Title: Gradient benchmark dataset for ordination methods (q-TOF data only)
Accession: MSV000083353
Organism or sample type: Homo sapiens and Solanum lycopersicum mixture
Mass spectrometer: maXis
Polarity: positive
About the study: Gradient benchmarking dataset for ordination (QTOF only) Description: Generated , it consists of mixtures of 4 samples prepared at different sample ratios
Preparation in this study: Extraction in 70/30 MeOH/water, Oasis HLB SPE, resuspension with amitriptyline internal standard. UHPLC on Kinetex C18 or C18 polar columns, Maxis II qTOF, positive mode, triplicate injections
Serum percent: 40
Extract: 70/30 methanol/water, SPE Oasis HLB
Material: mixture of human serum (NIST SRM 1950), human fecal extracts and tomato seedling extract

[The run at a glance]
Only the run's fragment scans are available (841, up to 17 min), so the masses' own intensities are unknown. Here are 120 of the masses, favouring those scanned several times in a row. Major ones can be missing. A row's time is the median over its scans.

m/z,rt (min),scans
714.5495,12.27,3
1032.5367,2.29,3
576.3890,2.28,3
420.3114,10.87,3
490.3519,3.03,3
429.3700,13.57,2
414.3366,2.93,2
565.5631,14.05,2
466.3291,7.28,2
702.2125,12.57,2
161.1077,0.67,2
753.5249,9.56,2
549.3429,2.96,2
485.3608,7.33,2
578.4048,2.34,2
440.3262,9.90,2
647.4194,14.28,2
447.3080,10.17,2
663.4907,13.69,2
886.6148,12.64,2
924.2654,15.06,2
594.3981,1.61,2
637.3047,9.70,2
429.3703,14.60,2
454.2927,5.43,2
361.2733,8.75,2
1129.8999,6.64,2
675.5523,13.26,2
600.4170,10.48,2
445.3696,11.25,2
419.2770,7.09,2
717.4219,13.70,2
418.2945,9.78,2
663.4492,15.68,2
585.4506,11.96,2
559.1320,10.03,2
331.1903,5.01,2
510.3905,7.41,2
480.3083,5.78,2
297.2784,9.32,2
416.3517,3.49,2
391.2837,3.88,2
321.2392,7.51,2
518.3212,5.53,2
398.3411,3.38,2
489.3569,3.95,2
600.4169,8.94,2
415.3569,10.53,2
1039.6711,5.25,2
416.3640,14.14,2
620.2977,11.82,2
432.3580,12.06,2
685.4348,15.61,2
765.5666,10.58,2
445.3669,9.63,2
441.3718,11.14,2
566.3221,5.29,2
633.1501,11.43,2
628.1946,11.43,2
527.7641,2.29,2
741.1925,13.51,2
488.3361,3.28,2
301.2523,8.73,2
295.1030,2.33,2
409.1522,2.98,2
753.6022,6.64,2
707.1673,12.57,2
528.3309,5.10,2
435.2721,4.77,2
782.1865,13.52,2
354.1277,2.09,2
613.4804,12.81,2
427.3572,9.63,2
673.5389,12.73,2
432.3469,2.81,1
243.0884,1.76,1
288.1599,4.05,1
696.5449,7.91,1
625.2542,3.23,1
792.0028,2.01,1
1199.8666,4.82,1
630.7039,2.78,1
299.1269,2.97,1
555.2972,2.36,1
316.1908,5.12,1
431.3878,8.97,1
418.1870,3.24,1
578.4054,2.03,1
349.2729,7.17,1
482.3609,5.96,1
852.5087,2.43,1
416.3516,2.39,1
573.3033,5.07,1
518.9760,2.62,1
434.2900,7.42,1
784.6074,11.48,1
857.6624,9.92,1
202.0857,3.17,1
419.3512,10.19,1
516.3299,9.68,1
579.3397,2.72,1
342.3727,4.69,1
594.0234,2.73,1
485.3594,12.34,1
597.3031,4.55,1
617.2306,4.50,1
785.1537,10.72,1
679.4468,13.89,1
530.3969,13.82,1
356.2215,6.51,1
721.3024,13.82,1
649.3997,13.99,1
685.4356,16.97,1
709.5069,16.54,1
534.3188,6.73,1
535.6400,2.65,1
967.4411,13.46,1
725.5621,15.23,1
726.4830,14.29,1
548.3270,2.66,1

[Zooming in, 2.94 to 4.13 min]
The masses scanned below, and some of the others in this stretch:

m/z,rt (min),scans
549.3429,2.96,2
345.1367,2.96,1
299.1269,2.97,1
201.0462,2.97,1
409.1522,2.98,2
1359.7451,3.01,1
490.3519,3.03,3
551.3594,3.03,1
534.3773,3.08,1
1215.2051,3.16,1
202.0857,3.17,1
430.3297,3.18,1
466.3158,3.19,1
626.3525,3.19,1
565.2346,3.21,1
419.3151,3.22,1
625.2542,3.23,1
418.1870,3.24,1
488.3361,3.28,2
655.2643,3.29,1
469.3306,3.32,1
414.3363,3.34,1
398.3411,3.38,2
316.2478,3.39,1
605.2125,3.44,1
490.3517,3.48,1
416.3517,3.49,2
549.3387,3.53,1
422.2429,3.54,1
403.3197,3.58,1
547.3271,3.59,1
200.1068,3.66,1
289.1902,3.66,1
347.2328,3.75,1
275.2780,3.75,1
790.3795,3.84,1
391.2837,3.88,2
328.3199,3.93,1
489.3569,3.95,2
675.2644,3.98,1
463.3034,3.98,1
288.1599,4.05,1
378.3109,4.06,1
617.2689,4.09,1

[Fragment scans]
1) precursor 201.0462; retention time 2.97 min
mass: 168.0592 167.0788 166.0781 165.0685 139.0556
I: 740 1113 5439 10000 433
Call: Best ion formula, uncertain: C13H10Cl+. This spectrum alone may not be enough to confirm it. Confidence 0.84.
Possible structures for C13H11ClO [M+H-H2O]+ (probability):
4-Chlorobenzhydrol, OC(c1ccccc1)c1ccc(Cl)cc1 (0.29)
(2-chlorophenyl)(phenyl)methanol, OC(c1ccccc1)c1ccccc1Cl (0.16)
something else (0.55)
Fragment ions:
165.0685 C13H9+ (loss of HCl)

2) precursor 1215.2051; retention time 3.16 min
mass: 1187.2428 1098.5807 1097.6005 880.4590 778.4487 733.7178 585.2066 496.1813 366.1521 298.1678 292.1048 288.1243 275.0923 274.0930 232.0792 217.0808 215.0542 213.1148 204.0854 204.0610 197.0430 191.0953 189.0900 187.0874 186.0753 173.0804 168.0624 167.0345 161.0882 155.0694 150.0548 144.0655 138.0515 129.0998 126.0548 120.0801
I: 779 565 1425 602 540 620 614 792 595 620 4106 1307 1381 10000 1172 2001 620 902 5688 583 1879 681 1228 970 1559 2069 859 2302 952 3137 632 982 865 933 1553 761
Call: Low-mass fragments fit 144.0655 C6H10NO3+, 126.0548 C6H8NO2+, 120.0801 C8H10N+. No confident formula. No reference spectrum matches.

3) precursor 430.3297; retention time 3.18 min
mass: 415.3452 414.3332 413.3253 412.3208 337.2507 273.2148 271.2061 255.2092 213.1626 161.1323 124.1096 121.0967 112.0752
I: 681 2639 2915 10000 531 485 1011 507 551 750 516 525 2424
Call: Ion formula C27H44NO3+; adduct and structure open. Confidence 0.96.
Fragment ions:
412.3208 C27H42NO2+ (loss of H2O)
337.2507 C24H33O+
255.2092 C19H27+
213.1626 C16H21+
161.1323 C12H17+
112.0752 C6H10NO+

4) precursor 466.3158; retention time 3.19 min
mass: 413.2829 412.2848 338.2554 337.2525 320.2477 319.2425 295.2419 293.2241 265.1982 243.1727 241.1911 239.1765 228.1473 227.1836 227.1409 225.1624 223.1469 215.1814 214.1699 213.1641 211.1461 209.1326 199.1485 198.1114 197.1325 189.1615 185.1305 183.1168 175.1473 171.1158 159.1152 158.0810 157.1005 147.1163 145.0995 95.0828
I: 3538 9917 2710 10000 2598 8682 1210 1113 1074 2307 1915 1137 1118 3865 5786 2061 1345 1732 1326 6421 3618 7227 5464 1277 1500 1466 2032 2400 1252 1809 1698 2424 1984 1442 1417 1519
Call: Ion formula C26H44NO6+; adduct and structure open. A better scan would help confirm this.

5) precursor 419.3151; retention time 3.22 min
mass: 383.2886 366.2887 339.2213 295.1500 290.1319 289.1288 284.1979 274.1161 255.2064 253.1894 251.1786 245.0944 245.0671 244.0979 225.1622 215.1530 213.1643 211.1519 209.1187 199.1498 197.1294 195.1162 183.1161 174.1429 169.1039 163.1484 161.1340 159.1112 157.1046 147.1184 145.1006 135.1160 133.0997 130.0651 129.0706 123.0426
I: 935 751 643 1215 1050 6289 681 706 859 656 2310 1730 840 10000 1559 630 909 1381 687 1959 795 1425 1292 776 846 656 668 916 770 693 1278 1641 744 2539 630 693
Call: Best ion formula, uncertain: C26H43O4+. Much of the strong signal is not assigned to this ion.

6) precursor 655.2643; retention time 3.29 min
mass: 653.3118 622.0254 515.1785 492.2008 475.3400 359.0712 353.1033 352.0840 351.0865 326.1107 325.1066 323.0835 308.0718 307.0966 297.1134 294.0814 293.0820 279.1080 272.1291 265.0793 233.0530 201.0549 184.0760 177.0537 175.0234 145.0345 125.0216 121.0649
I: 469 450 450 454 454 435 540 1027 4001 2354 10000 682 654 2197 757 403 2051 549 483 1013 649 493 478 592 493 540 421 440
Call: C37H39N2O9+; most likely C37H38N2O9 as [M+H]+. No structure assigned. Confidence 0.95. Class: 2-arylbenzofuran flavonoids.
Possible structures for C37H38N2O9 [M+H]+ (probability):
COc1cc(CCNC(=O)C=Cc2cc(OC)c3c(c2)C(C(=O)NCCc2ccc(O)cc2)C(c2ccc(O)c(OC)c2)O3)ccc1O (in silico) (0.16)
COc1cc(C2Oc3c(OC)cc(C=CC(=O)NCCCc4ccc(O)cc4)cc3C2C(=O)NCC(O)c2ccc(O)cc2)ccc1O (in silico) (0.03)
something else (0.81)
Fragment ions:
515.1785 C29H27N2O7+
492.2008 C28H30NO7+
352.0840 C22H12N2O3+•
351.0865 C20H15O6+
325.1066 C19H17O5+
307.0966 C19H15O4+
294.0814 C10H16NO9+
293.0820 C21H11NO+•
177.0537 C10H9O3+
175.0234 C6H7O6+
121.0649 C8H9O+

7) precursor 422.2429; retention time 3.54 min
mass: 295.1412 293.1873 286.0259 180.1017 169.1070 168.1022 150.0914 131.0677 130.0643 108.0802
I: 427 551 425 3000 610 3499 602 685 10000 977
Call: C25H32N3O3+; most likely C25H31N3O3 as [M+H]+. No structure assigned. Confidence 0.89.
Fragment ions:
180.1017 C10H14NO2+
168.1022 C9H14NO2+
150.0914 C9H12NO+
130.0643 C9H8N+
108.0802 C7H10N+

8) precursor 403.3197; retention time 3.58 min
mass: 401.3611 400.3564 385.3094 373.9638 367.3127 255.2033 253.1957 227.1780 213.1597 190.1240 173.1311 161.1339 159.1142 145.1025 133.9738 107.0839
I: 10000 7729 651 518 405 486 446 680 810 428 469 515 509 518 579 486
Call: Ion formula C26H43O3+; adduct and structure open. A better scan would help confirm this. Much of the strong signal is not assigned to this ion.

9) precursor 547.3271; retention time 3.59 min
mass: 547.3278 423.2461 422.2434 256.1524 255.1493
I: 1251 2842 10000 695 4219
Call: C32H43N4O4+; most likely C32H42N4O4 as [M+H]+. No structure assigned. Confidence 0.80. Class: Tetrapyrroles and derivatives.
Fragment ions:
547.3278 precursor
255.1493 C16H19N2O+

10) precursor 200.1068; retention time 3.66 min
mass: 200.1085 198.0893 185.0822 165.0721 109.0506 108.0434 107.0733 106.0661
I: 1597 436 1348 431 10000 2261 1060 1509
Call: Ion formula C13H14NO+; adduct and structure open. A better scan would help confirm this. Much of the strong signal is not assigned to this ion.

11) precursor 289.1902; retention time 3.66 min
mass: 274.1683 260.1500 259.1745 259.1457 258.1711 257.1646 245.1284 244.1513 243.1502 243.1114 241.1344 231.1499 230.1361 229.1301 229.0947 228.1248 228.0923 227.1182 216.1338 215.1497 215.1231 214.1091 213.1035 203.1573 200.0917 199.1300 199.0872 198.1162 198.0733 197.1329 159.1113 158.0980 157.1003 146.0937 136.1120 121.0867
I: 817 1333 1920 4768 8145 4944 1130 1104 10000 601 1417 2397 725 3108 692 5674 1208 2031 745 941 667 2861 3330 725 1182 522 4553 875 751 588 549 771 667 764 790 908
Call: Best ion formula, uncertain: C17H25N2O2+. A better scan would help confirm this.

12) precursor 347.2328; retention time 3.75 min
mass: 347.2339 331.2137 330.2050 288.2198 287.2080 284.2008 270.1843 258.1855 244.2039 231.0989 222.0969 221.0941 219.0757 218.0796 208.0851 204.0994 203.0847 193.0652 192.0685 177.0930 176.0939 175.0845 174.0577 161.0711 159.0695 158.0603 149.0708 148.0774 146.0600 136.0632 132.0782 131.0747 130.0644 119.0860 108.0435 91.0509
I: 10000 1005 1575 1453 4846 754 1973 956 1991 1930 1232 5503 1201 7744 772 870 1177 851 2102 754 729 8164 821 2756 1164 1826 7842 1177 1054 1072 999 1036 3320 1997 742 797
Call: Neutral losses: NH3 to 330.2050. Low-mass fragments fit 130.0644 C9H8N+. Commonly read as 130.0644 (indole methylene), though other structures fit. No confident formula. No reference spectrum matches.

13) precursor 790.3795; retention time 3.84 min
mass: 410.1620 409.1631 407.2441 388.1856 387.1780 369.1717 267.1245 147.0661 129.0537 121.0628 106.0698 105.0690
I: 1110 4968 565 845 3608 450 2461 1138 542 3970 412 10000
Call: [2M+NH4]+ of C22H26O6; best candidate, uncertain: Cc1ccc(C2OC3COC(c4ccc(C)cc4)OC3C(C(O)CO)O2)cc1. Another ion of the same compound would help confirm this. Confidence 0.50.
Fragment ions:
410.1620 C16H28NO11+
409.1631 C24H25O6+
387.1780 C22H27O6+
267.1245 C17H17NO2+•
129.0537 C6H9O3+
105.0690 C8H9+

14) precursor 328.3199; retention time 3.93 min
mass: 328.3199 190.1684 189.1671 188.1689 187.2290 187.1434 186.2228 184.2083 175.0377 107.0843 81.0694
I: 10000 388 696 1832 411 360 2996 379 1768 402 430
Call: Low-mass fragments fit 107.0843 C8H11+, 81.0694 C6H9+. No confident formula. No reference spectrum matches.

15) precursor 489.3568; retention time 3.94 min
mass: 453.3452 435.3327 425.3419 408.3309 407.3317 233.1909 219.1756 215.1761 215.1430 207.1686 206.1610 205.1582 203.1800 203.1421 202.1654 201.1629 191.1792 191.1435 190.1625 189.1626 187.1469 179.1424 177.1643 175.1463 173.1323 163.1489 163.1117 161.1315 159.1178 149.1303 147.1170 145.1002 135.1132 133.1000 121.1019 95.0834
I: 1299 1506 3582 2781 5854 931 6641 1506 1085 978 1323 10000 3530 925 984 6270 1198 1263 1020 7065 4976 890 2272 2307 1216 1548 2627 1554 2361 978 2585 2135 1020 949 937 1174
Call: [M+H]+ of C30H48O5; probably euscaphic acid, CC1CCC2(C(=O)O)CCC3(C)C(=CCC4C5(C)CC(O)C(O)C(C)(C)C5CCC43C)C2C1(C)O or a near isomer. Confidence 0.90. Class: Prenol lipids.
Possible structures for C30H48O5 [M+H]+ (probability):
euscaphic acid, CC1CCC2(C(=O)O)CCC3(C)C(=CCC4C5(C)CC(O)C(O)C(C)(C)C5CCC43C)C2C1(C)O (0.24)
arjunic acid, CC1(C)CCC2(C(=O)O)CCC3(C)C(=CCC4C5(C)CC(O)C(O)C(C)(C)C5CCC43C)C2C1O (0.07)
CC(C(=O)O)C1(O)CCC2C3=CCC4C5(C)CC(O)C(O)C(C)(C)C5CCC4(C)C3(C)CCC21C (0.04)
CC1(C)CCC2(C(=O)O)CCC3(C)C(=CCC4C5(C)CC(O)C(O)C(C)(C)C5CCC43C)C2(O)C1 (0.04)
something else (0.61)
Fragment ions:
425.3419 C29H45O2+ (loss of CH2O2 + H2O)
215.1430 C15H19O+
205.1582 C14H21O+
203.1421 C14H19O+
201.1629 C15H21+
191.1792 C14H23+
189.1626 C14H21+
187.1469 C14H19+
179.1424 C12H19O+
173.1323 C13H17+
163.1117 C11H15O+
161.1315 C12H17+
147.1170 C11H15+
145.1002 C11H13+
133.1000 C10H13+

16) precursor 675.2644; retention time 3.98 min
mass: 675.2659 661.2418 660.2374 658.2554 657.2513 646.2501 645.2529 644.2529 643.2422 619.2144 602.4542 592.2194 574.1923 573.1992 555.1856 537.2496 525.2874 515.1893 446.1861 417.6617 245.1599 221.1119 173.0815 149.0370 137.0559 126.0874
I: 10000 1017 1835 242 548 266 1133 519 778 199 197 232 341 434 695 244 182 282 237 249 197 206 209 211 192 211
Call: Neutral losses: H2O to 657.2513, CH2O to 645.2529. No confident formula. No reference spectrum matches.

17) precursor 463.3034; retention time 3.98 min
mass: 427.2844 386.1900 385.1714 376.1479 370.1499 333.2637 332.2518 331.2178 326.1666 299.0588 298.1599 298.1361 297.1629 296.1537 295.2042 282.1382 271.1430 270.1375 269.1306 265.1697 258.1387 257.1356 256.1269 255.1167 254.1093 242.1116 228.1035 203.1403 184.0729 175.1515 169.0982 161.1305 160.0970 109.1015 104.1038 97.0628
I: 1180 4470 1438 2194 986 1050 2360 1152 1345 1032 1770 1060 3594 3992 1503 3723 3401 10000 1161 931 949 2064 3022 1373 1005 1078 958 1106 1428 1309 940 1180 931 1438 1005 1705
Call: Low-mass fragments fit 109.1015 C8H13+. No confident formula. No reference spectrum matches.

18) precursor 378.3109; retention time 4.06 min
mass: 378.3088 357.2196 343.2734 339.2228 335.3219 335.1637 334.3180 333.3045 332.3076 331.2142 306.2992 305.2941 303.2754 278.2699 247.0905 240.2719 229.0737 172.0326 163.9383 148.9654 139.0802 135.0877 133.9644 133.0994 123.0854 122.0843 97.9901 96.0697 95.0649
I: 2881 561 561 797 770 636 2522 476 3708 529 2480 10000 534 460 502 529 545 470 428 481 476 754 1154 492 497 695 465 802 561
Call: Ion formula C22H40N3O2+; adduct and structure open. Confidence 0.92. Class: Carboxylic acids and derivatives. A better scan would help confirm this.
Possible structures for C22H39N3O2 [M+H]+ (probability):
CCCCCCC=CCCCCCCCCNC(Cc1cnc[nH]1)C(=O)O (in silico) (0.06)
CCCCCCCCCCCCCCCC1NC(C(=O)O)Cc2[nH]cnc21 (in silico) (0.05)
something else (0.89)
Fragment ions:
378.3088 precursor
343.2734 C22H35N2O+ (loss of H2O + NH3)
305.2941 C20H37N2+ (loss of C2H3NO2)

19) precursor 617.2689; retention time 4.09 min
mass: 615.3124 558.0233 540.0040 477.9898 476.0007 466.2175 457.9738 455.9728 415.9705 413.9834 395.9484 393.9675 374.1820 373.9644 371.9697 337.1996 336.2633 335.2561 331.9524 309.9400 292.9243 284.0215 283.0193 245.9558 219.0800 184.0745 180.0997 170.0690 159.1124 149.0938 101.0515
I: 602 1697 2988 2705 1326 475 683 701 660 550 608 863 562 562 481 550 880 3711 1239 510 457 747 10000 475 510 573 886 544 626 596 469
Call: C27H47NaO12P+; most likely C27H47O12P as [M+Na]+. No structure assigned. Confidence 0.93. Class: Glycerophospholipids.
Fragment ions:
337.1996 C19H29O5+
335.2561 C21H35O3+
219.0800 C16H11O+
149.0938 C8H14NaO+

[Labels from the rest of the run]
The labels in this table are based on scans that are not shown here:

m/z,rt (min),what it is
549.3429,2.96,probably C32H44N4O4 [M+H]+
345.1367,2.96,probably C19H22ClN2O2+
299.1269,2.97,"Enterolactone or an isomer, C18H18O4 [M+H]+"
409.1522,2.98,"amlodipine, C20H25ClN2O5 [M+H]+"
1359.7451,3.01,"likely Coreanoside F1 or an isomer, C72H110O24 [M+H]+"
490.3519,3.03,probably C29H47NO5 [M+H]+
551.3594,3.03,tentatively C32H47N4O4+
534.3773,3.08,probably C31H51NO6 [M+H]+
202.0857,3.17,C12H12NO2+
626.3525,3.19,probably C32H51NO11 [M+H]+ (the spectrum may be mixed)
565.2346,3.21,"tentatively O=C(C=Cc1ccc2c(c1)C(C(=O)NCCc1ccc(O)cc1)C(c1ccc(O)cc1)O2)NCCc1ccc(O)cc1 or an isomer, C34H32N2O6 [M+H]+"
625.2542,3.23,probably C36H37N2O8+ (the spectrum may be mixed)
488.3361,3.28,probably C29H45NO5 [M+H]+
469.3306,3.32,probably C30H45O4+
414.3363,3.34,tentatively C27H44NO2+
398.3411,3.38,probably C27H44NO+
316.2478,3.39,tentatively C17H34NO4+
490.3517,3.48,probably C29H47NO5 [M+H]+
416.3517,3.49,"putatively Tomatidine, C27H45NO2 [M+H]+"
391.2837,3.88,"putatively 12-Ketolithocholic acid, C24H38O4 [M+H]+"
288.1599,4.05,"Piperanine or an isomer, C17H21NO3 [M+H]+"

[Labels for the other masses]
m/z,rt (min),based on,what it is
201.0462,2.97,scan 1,tentatively C13H10Cl+
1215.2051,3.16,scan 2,no label
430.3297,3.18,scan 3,C27H44NO3+
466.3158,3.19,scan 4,probably C26H44NO6+
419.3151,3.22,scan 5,tentatively C26H43O4+ (the spectrum may be mixed)
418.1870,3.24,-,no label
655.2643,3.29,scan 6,probably C37H38N2O9 [M+H]+
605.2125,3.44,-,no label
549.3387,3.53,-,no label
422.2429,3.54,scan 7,probably C25H31N3O3 [M+H]+
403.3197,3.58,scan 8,probably C26H43O3+ (the spectrum may be mixed)
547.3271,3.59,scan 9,probably C32H42N4O4 [M+H]+
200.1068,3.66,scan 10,probably C13H14NO+ (the spectrum may be mixed)
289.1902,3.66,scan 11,tentatively C17H25N2O2+
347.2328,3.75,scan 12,no label
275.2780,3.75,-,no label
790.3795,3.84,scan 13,"tentatively Cc1ccc(C2OC3COC(c4ccc(C)cc4)OC3C(C(O)CO)O2)cc1, C22H26O6 [2M+NH4]+"
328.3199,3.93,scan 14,no label
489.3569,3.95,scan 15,"likely euscaphic acid or an isomer, C30H48O5 [M+H]+"
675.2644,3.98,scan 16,no label
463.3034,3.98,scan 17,no label
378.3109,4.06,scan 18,probably C22H40N3O2+
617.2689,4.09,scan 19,probably C27H47O12P [M+Na]+